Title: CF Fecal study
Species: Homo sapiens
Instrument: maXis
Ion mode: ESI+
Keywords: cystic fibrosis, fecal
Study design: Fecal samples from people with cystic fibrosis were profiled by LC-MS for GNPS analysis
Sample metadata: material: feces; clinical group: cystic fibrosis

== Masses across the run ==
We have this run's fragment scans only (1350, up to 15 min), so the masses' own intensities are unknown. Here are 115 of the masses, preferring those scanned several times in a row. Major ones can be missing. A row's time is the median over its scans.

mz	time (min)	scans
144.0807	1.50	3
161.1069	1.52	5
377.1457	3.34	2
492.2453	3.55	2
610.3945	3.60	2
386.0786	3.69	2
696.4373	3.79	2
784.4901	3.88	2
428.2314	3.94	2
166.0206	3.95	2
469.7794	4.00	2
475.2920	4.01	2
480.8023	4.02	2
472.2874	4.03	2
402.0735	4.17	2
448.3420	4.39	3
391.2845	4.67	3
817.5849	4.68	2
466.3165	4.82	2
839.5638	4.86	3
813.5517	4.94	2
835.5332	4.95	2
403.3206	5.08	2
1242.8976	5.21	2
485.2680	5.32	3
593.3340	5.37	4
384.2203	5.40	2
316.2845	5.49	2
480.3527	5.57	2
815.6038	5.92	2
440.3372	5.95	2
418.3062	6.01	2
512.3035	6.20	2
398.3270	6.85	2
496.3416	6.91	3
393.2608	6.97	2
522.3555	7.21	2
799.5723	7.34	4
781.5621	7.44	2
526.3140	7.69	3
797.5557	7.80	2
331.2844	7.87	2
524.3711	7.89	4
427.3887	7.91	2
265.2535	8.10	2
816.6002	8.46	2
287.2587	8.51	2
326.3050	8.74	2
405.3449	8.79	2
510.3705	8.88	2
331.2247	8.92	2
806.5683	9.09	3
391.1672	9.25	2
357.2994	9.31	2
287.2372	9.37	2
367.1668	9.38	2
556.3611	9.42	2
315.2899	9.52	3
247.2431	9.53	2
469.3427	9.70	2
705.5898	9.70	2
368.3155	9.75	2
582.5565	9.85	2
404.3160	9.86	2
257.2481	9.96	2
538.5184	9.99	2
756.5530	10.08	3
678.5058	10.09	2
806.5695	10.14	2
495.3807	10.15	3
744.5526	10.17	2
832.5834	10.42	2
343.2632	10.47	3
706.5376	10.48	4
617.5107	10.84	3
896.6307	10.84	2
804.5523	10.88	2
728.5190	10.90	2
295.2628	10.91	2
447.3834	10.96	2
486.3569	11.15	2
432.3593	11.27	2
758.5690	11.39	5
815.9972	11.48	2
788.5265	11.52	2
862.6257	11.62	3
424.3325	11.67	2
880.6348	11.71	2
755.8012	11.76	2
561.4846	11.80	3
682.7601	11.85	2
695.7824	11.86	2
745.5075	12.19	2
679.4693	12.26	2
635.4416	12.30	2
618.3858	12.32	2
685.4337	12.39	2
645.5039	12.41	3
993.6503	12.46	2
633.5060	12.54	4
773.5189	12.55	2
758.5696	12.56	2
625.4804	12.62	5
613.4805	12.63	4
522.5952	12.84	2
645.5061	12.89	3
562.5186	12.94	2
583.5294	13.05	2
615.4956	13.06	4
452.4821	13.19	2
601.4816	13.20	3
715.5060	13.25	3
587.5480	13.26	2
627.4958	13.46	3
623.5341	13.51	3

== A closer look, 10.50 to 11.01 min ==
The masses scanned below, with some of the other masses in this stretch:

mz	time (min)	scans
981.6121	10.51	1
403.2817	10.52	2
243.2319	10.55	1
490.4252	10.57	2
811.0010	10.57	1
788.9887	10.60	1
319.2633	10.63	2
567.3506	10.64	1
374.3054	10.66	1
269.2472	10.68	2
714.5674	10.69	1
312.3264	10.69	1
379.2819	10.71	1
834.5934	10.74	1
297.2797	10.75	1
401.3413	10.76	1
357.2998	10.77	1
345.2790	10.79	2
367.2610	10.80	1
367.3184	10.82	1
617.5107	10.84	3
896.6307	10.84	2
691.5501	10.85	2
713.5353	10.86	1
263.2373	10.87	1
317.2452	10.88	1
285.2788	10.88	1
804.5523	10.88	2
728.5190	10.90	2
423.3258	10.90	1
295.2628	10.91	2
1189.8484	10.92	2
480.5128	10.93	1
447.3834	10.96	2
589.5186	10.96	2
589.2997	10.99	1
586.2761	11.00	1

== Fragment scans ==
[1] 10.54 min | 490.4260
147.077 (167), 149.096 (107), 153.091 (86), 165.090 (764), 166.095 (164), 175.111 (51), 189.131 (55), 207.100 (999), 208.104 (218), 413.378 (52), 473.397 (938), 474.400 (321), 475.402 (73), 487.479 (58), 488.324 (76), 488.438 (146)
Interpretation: Likely alpha-TOCHOPHERYL ACETATE, CC(=O)Oc1c(C)c(C)c2c(c1C)CCC(C)(CCCC(C)CCCC(C)CCCC(C)C)O2 or a close isomer (C31H52O3, [M+NH4]+). Confidence 0.78. Likely class: Prenol lipids.
Annotated peaks:
m/z 149.096 C10H13O+
m/z 153.091 C9H13O2+
m/z 165.090 C10H13O2+
m/z 175.111 C12H15O+
m/z 207.100 C12H15O3+
m/z 413.378 C29H49O+
m/z 473.397 C31H53O3+

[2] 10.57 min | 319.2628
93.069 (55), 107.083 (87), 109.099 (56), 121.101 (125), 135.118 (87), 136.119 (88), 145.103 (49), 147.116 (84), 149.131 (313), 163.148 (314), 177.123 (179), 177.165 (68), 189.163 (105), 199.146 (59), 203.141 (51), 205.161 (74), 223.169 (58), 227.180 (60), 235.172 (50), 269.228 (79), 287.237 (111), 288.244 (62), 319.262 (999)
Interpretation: Composition C21H35O2+; not identified further.

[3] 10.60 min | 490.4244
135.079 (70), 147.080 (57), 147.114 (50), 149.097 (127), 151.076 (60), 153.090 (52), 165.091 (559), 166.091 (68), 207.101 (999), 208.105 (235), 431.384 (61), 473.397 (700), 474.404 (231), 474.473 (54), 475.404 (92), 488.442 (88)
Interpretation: Likely alpha-TOCHOPHERYL ACETATE, CC(=O)Oc1c(C)c(C)c2c(c1C)CCC(C)(CCCC(C)CCCC(C)CCCC(C)C)O2 or a close isomer (C31H52O3, [M+NH4]+). Confidence 0.79. Likely class: Prenol lipids.
Annotated peaks:
m/z 147.080 C10H11O+
m/z 149.097 C10H13O+
m/z 153.090 C9H13O2+
m/z 165.091 C10H13O2+
m/z 207.101 C12H15O3+
m/z 473.397 C31H53O3+
m/z 474.404 C31H54O3+•

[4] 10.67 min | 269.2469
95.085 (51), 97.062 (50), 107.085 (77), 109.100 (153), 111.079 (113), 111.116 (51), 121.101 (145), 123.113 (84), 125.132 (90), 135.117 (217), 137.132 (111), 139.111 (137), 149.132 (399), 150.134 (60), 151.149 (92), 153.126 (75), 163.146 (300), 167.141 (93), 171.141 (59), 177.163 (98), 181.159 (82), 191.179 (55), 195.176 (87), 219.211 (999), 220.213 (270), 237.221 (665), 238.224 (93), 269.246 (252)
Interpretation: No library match. Ranked ion formulas (unconfirmed): C17H33O2+ 0.50. Top candidate: [M+H]+ of C17H32O2. Under C17H33O2+: assigned ions: 237.221 C16H29O+, 219.211 C16H27+, 191.179 C14H23+, 181.159 C12H21O+, 153.126 C10H17O+, 139.111 C9H15O+, 137.132 C10H17+, 135.117 C10H15+, 125.132 C9H17+, 121.101 C9H13+, 111.116 C8H15+, 107.085 C8H11+, 95.085 C7H11+. Losses from the precursor: CH4O to 237.221.

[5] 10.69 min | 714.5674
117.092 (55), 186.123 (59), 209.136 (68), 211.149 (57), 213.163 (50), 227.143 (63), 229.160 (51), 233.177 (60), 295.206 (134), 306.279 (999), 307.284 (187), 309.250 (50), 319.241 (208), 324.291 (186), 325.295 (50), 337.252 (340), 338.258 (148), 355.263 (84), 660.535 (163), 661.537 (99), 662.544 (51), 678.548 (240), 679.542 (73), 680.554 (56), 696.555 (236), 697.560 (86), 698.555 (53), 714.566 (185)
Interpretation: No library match. Formula: undetermined. Losses from the precursor: H2O to 696.555, 2 H2O to 678.548, 3 H2O to 660.535.

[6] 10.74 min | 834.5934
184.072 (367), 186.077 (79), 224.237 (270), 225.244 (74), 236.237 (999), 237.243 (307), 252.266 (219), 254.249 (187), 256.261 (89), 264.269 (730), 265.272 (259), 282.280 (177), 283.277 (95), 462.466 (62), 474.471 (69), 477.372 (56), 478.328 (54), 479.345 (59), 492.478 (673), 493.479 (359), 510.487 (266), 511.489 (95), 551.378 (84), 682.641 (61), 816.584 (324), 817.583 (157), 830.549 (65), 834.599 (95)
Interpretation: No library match. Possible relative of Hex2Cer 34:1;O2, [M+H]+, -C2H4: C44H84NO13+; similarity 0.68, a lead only. Formula: undetermined. Losses from the precursor: H2O to 816.584, C12H20O10 to 510.487.

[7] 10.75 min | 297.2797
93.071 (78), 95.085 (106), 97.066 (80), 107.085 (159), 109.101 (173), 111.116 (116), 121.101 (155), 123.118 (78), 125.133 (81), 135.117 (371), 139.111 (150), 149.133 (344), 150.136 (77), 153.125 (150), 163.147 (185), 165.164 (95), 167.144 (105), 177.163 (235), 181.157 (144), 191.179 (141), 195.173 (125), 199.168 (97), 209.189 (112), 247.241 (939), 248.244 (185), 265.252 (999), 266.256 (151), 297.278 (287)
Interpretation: Composition C19H37O2+; not identified further. Confidence 1.00. Likely class: Fatty Acyls.
Annotated peaks:
m/z 95.085 C7H11+
m/z 97.066 C6H9O+
m/z 107.085 C8H11+
m/z 109.101 C8H13+
m/z 111.116 C8H15+
m/z 121.101 C9H13+
m/z 125.133 C9H17+
m/z 135.117 C10H15+
m/z 139.111 C9H15O+
m/z 149.133 C11H17+
m/z 163.147 C12H19+
m/z 165.164 C12H21+
m/z 209.189 C14H25O+
m/z 247.241 C18H31+
m/z 265.252 C18H33O+
m/z 297.278 C19H37O2+ precursor

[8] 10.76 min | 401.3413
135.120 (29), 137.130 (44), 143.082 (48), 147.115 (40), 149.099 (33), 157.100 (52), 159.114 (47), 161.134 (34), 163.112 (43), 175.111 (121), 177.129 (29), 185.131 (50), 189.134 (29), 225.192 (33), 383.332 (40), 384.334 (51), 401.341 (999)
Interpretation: C27H45O2+; most likely C27H44O2 as [M+H]+. No structure assigned.

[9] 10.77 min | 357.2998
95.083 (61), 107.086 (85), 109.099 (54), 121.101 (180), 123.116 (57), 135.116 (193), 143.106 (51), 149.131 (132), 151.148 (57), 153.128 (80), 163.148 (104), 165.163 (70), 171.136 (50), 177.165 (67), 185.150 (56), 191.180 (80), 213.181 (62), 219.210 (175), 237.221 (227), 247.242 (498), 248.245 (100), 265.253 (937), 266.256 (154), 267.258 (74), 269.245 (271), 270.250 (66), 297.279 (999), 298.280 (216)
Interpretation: C21H41O4+; most likely C21H40O4 as [M+H]+. No structure assigned. Confidence 0.99.
Annotated peaks:
m/z 107.086 C8H11+
m/z 121.101 C9H13+
m/z 123.116 C9H15+
m/z 135.116 C10H15+
m/z 143.106 C8H15O2+
m/z 149.131 C11H17+
m/z 151.148 C11H19+
m/z 153.128 C10H17O+
m/z 163.148 C12H19+
m/z 165.163 C12H21+
m/z 237.221 C16H29O+
m/z 247.242 C18H31+
m/z 265.253 C18H33O+
m/z 297.279 C19H37O2+
Ranked candidates for C21H40O4 [M+H]+:
0.07 methyl 10-acetyloxyoctadecanoate, CCCCCCCCC(CCCCCCCCC(=O)OC)OC(C)=O
0.06 methyl 9-acetyloxyoctadecanoate, CCCCCCCCCC(CCCCCCCC(=O)OC)OC(C)=O
0.05 methyl 3-acetyloxyoctadecanoate, CCCCCCCCCCCCCCCC(CC(=O)OC)OC(C)=O
0.82 something else

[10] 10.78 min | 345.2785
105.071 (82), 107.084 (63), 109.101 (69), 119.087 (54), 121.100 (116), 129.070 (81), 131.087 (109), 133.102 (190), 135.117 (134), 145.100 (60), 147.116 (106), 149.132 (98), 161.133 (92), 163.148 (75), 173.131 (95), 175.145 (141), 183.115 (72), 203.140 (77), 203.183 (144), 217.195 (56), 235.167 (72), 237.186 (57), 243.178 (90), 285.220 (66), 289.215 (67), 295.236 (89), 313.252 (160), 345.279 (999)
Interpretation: Best ion formula, uncertain: C23H37O2+. Confidence 0.89.
Annotated peaks:
m/z 109.101 C8H13+
m/z 121.100 C9H13+
m/z 129.070 C10H9+
m/z 133.102 C10H13+
m/z 135.117 C10H15+
m/z 147.116 C11H15+
m/z 149.132 C11H17+
m/z 161.133 C12H17+
m/z 163.148 C12H19+
m/z 217.195 C16H25+
m/z 237.186 C15H25O2+
m/z 285.220 C20H29O+
m/z 289.215 C19H29O2+
m/z 313.252 C22H33O+
m/z 345.279 C23H37O2+ precursor

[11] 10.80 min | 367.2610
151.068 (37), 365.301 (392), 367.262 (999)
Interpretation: Composition C23H36NaO2+; not identified further. Another ion of the same compound would help confirm this.

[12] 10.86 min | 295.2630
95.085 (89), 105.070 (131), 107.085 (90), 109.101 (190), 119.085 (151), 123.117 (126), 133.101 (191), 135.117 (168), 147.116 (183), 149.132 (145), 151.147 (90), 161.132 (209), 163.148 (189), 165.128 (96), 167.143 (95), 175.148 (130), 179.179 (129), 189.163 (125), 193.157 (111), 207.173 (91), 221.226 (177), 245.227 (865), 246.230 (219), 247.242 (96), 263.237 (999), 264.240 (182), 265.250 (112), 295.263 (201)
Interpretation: C19H35O2+; most likely C19H34O2 as [M+H]+. No structure assigned. Confidence 0.80. Likely class: Fatty Acyls.
Annotated peaks:
m/z 95.085 C7H11+
m/z 105.070 C8H9+
m/z 107.085 C8H11+
m/z 109.101 C8H13+
m/z 119.085 C9H11+
m/z 123.117 C9H15+
m/z 133.101 C10H13+
m/z 135.117 C10H15+
m/z 147.116 C11H15+
m/z 149.132 C11H17+
m/z 151.147 C11H19+
m/z 161.132 C12H17+
m/z 163.148 C12H19+
m/z 165.128 C11H17O+
m/z 167.143 C11H19O+
m/z 179.179 C13H23+
m/z 193.157 C13H21O+
m/z 207.173 C14H23O+
m/z 221.226 C16H29+
m/z 245.227 C18H29+
m/z 247.242 C18H31+
m/z 263.237 C18H31O+
m/z 295.263 C19H35O2+ precursor

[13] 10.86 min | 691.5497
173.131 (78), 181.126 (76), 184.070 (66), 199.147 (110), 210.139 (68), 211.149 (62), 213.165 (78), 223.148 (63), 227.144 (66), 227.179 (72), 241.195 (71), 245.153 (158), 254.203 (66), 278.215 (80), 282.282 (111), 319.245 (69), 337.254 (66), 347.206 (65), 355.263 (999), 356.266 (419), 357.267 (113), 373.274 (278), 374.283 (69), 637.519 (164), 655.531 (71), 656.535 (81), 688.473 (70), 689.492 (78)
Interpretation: C42H75O7+; most likely C42H74O7 as [M+H]+. No structure assigned. Confidence 0.82.
Annotated peaks:
m/z 223.148 C17H19+
m/z 227.179 C17H23+
m/z 241.195 C18H25+
m/z 245.153 C16H21O2+
m/z 337.254 C24H33O+
m/z 347.206 C17H31O7+
m/z 355.263 C24H35O2+
m/z 373.274 C24H37O3+
m/z 637.519 C42H69O4+
m/z 655.531 C42H71O5+
Ranked candidates for C42H74O7 [M+H]+:
0.13 CCCCCCC(O)CCCCCCCCCCC(=O)OC1CCC2(C)C(C1)CC(O)C1C2CC(O)C2(C)C(C(C)CCC(=O)O)CCC12 (in silico)
0.06 CC(CCC(=O)OCCCCCCCCCCCCCCCCCC(=O)O)C1CCC2C3C(O)CC4CC(O)CCC4(C)C3CC(O)C12C (in silico)
0.81 something else

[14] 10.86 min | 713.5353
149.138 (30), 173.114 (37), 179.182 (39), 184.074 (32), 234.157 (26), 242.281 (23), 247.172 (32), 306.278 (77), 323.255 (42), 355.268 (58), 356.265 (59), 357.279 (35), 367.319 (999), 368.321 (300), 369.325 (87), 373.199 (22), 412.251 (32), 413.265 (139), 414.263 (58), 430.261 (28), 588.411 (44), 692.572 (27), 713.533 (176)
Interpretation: C42H74NaO7+; most likely C42H74O7 as [M+Na]+. No structure assigned. Another ion of the same compound would help confirm this. Confidence 0.83.
Annotated peaks:
m/z 323.255 C18H36NaO3+
m/z 413.265 C24H38NaO4+
m/z 713.533 C42H74NaO7+ precursor

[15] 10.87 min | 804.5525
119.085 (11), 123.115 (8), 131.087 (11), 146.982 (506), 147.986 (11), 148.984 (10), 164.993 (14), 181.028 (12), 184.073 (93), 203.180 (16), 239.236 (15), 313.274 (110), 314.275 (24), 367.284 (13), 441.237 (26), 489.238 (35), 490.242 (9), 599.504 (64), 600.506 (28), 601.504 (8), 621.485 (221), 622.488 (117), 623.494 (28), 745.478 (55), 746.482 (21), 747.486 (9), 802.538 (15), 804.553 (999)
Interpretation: C44H80NNaO8P+; most likely C44H80NO8P as [M+Na]+. No structure assigned. Confidence 0.90. Likely class: Glycerophospholipids.
Annotated peaks:
m/z 146.982 C2H5NaO4P+
m/z 313.274 C19H37O3+
m/z 489.238 C25H39NaO6P+
m/z 599.504 C39H67O4+
m/z 745.478 C41H71NaO8P+
m/z 804.553 C44H80NNaO8P+ precursor

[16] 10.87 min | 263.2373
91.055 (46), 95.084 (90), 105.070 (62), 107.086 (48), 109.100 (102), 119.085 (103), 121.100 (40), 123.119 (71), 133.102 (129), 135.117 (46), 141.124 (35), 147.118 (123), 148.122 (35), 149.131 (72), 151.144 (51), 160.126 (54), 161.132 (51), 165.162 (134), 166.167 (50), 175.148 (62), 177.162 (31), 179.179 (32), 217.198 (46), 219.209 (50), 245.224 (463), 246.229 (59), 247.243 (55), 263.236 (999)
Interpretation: Composition C18H31O+; not identified further. May be an in-source fragment.

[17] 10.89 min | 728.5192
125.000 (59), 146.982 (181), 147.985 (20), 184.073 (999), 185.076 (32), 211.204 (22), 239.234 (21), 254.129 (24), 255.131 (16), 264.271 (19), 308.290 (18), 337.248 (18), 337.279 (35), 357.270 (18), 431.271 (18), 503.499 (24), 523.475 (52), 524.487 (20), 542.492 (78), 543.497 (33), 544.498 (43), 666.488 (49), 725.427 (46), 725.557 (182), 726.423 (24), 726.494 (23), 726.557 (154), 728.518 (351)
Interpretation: C40H75NO8P+; most likely C40H74NO8P as [M+H]+. No structure assigned. Confidence 0.86. Likely class: Glycerophospholipids.
Annotated peaks:
m/z 125.000 C2H6O4P+
m/z 184.073 C5H15NO4P+
m/z 542.492 C36H64NO2+
m/z 728.518 C40H75NO8P+ precursor

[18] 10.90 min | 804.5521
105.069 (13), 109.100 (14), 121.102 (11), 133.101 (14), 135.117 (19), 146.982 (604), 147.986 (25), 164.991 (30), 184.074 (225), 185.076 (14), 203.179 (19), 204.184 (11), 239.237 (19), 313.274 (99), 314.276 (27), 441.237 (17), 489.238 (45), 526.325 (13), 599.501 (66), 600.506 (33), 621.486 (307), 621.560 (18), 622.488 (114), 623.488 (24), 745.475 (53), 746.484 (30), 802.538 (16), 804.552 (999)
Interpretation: C44H80NNaO8P+; most likely C44H80NO8P as [M+Na]+. No structure assigned. Confidence 0.89. Likely class: Glycerophospholipids.
Annotated peaks:
m/z 146.982 C2H5NaO4P+
m/z 164.991 C2H7NaO5P+
m/z 313.274 C19H37O3+
m/z 489.238 C25H39NaO6P+
m/z 600.506 C33H72NNaO4P+
m/z 745.475 C41H71NaO8P+
m/z 804.552 C44H80NNaO8P+ precursor

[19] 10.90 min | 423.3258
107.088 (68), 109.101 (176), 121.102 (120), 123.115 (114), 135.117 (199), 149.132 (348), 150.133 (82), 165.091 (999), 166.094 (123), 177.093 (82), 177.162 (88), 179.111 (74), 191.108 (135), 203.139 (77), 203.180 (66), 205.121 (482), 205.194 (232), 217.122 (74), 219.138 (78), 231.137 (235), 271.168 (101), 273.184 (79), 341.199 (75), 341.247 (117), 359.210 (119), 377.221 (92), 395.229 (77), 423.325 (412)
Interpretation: Best ion formula, uncertain: C29H43O2+. Confidence 0.90. Likely class: Prenol lipids.
Annotated peaks:
m/z 109.101 C8H13+
m/z 121.102 C9H13+
m/z 135.117 C10H15+
m/z 149.132 C11H17+
m/z 165.091 C10H13O2+
m/z 205.121 C13H17O2+
m/z 205.194 C15H25+
m/z 217.122 C14H17O2+
m/z 219.138 C14H19O2+
m/z 231.137 C15H19O2+
m/z 271.168 C18H23O2+
m/z 273.184 C18H25O2+
m/z 341.247 C23H33O2+
m/z 423.325 C29H43O2+ precursor
Ranked candidates:
0.25 Vatiquinone, CC(C)=CCCC(C)=CCCC(C)=CCCC(C)(O)CCC1=C(C)C(=O)C(C)=C(C)C1=O as [M+H-H2O]+
0.17 CC(C)=CCCC(C)=CC=CC(C)=CCCC1(C)CCc2c(C)c(O)c(C)c(C)c2O1 as [M+H]+
0.58 something else

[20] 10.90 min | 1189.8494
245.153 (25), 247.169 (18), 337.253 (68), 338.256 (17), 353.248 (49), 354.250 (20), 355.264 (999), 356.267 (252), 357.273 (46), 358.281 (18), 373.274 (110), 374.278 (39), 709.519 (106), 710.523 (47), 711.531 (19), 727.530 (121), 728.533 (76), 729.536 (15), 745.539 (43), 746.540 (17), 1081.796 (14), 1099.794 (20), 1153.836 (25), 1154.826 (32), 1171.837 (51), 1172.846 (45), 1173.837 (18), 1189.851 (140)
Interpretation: Best ion formula, uncertain: C72H117O13+. Confidence 0.56.
Annotated peaks:
m/z 337.253 C24H33O+
m/z 353.248 C24H33O2+
m/z 355.264 C24H35O2+
m/z 373.274 C24H37O3+
m/z 709.519 C48H69O4+
m/z 745.539 C48H73O6+
m/z 1171.837 C72H115O12+
m/z 1189.851 C72H117O13+ precursor
Ranked candidates for C72H116O13 [M+H]+:
0.27 CC(CCC(=O)OC1CCC2(C)C(C1)CC(OC(=O)CCC(C)C1CCC3C4C(O)CC5CC(O)CCC5(C)C4CC(O)C13C)C1C2CC(O)C2(C)C(C(C)CCC(=O)O)CCC12)C1CCC2C3C(O)CC4CC(O)CCC4(C)C3CC(O)C12C
0.73 something else

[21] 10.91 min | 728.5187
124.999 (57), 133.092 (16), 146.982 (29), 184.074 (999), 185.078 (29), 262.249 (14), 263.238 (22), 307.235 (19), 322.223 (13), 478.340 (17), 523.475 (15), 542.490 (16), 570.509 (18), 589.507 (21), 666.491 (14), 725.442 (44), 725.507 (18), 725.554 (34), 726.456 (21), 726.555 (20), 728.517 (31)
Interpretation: C40H75NO8P+; most likely C40H74NO8P as [M+H]+. No structure assigned. Confidence 0.90. Likely class: Glycerophospholipids.
Annotated peaks:
m/z 124.999 C2H6O4P+
m/z 184.074 C5H15NO4P+
m/z 728.517 C40H75NO8P+ precursor

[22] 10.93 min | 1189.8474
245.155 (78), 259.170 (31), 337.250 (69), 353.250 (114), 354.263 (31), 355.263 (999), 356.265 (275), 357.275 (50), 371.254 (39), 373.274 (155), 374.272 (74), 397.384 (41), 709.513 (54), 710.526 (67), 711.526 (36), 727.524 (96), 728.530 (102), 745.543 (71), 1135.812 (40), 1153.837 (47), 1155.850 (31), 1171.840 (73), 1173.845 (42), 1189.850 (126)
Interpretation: Best ion formula, uncertain: C72H117O13+. Confidence 0.56.
Annotated peaks:
m/z 337.250 C24H33O+
m/z 355.263 C24H35O2+
m/z 373.274 C24H37O3+
m/z 397.384 C29H49+
m/z 1135.812 C72H111O10+
m/z 1171.840 C72H115O12+
m/z 1189.850 C72H117O13+ precursor
Ranked candidates for C72H116O13 [M+H]+:
0.27 CC(CCC(=O)OC1CCC2(C)C(C1)CC(OC(=O)CCC(C)C1CCC3C4C(O)CC5CC(O)CCC5(C)C4CC(O)C13C)C1C2CC(O)C2(C)C(C(C)CCC(=O)O)CCC12)C1CCC2C3C(O)CC4CC(O)CCC4(C)C3CC(O)C12C
0.73 something else

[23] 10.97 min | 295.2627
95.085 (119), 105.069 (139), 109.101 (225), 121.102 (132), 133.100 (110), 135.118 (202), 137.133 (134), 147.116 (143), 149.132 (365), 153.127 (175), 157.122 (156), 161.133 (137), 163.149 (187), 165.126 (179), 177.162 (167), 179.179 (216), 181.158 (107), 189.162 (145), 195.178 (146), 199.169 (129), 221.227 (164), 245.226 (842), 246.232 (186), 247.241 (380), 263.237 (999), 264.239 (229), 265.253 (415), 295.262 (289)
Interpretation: Composition C19H35O2+; not identified further. Confidence 1.00. Likely class: Fatty Acyls.
Annotated peaks:
m/z 95.085 C7H11+
m/z 105.069 C8H9+
m/z 109.101 C8H13+
m/z 121.102 C9H13+
m/z 137.133 C10H17+
m/z 147.116 C11H15+
m/z 149.132 C11H17+
m/z 153.127 C10H17O+
m/z 157.122 C9H17O2+
m/z 161.133 C12H17+
m/z 165.126 C11H17O+
m/z 179.179 C13H23+
m/z 181.158 C12H21O+
m/z 199.169 C12H23O2+
m/z 221.227 C16H29+
m/z 245.226 C18H29+
m/z 247.241 C18H31+
m/z 263.237 C18H31O+
m/z 265.253 C18H33O+
m/z 295.262 C19H35O2+ precursor

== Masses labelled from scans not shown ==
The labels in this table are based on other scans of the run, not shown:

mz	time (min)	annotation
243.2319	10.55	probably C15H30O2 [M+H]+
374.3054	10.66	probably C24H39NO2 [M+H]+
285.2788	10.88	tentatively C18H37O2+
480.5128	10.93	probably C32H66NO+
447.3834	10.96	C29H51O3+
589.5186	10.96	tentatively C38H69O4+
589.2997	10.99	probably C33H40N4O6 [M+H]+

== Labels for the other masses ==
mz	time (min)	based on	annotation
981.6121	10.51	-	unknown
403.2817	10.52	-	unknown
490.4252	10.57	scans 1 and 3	likely alpha-TOCHOPHERYL ACETATE or an isomer, C31H52O3 [M+NH4]+
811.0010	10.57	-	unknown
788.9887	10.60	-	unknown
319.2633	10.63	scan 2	probably C21H35O2+
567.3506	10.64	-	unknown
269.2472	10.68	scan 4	unknown
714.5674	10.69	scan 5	unknown
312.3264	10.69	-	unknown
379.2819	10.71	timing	probably [M+Na]+ of the molecule that gives 357.2998 (C21H40O4)
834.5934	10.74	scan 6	unknown
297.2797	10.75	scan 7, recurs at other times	C19H37O2+ (perhaps background, or a peak's tail)
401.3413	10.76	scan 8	probably C27H44O2 [M+H]+
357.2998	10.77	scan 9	probably C21H40O4 [M+H]+
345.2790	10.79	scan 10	tentatively C23H37O2+
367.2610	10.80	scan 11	probably C23H36NaO2+
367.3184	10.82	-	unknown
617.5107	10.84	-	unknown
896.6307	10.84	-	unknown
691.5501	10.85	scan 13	probably C42H74O7 [M+H]+
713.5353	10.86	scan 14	probably C42H74O7 [M+Na]+
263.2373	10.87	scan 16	probably C18H31O+
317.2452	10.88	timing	probably [M+Na]+ of the molecule that gives 295.2628 (C19H34O2)
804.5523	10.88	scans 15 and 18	probably C44H80NO8P [M+Na]+
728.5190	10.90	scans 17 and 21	probably C40H74NO8P [M+H]+
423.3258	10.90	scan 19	tentatively C29H43O2+
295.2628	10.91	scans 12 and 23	probably C19H34O2 [M+H]+
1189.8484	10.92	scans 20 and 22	tentatively C72H117O13+
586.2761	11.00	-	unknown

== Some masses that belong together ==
- At 10.77 min, 2 masses probably come from one molecule, C21H40O4: 357.2998 [M+H]+ and 379.2819 [M+Na]+.
- At 10.91 min, 2 masses probably come from one molecule, C19H34O2: 295.2628 [M+H]+ and 317.2452 [M+Na]+.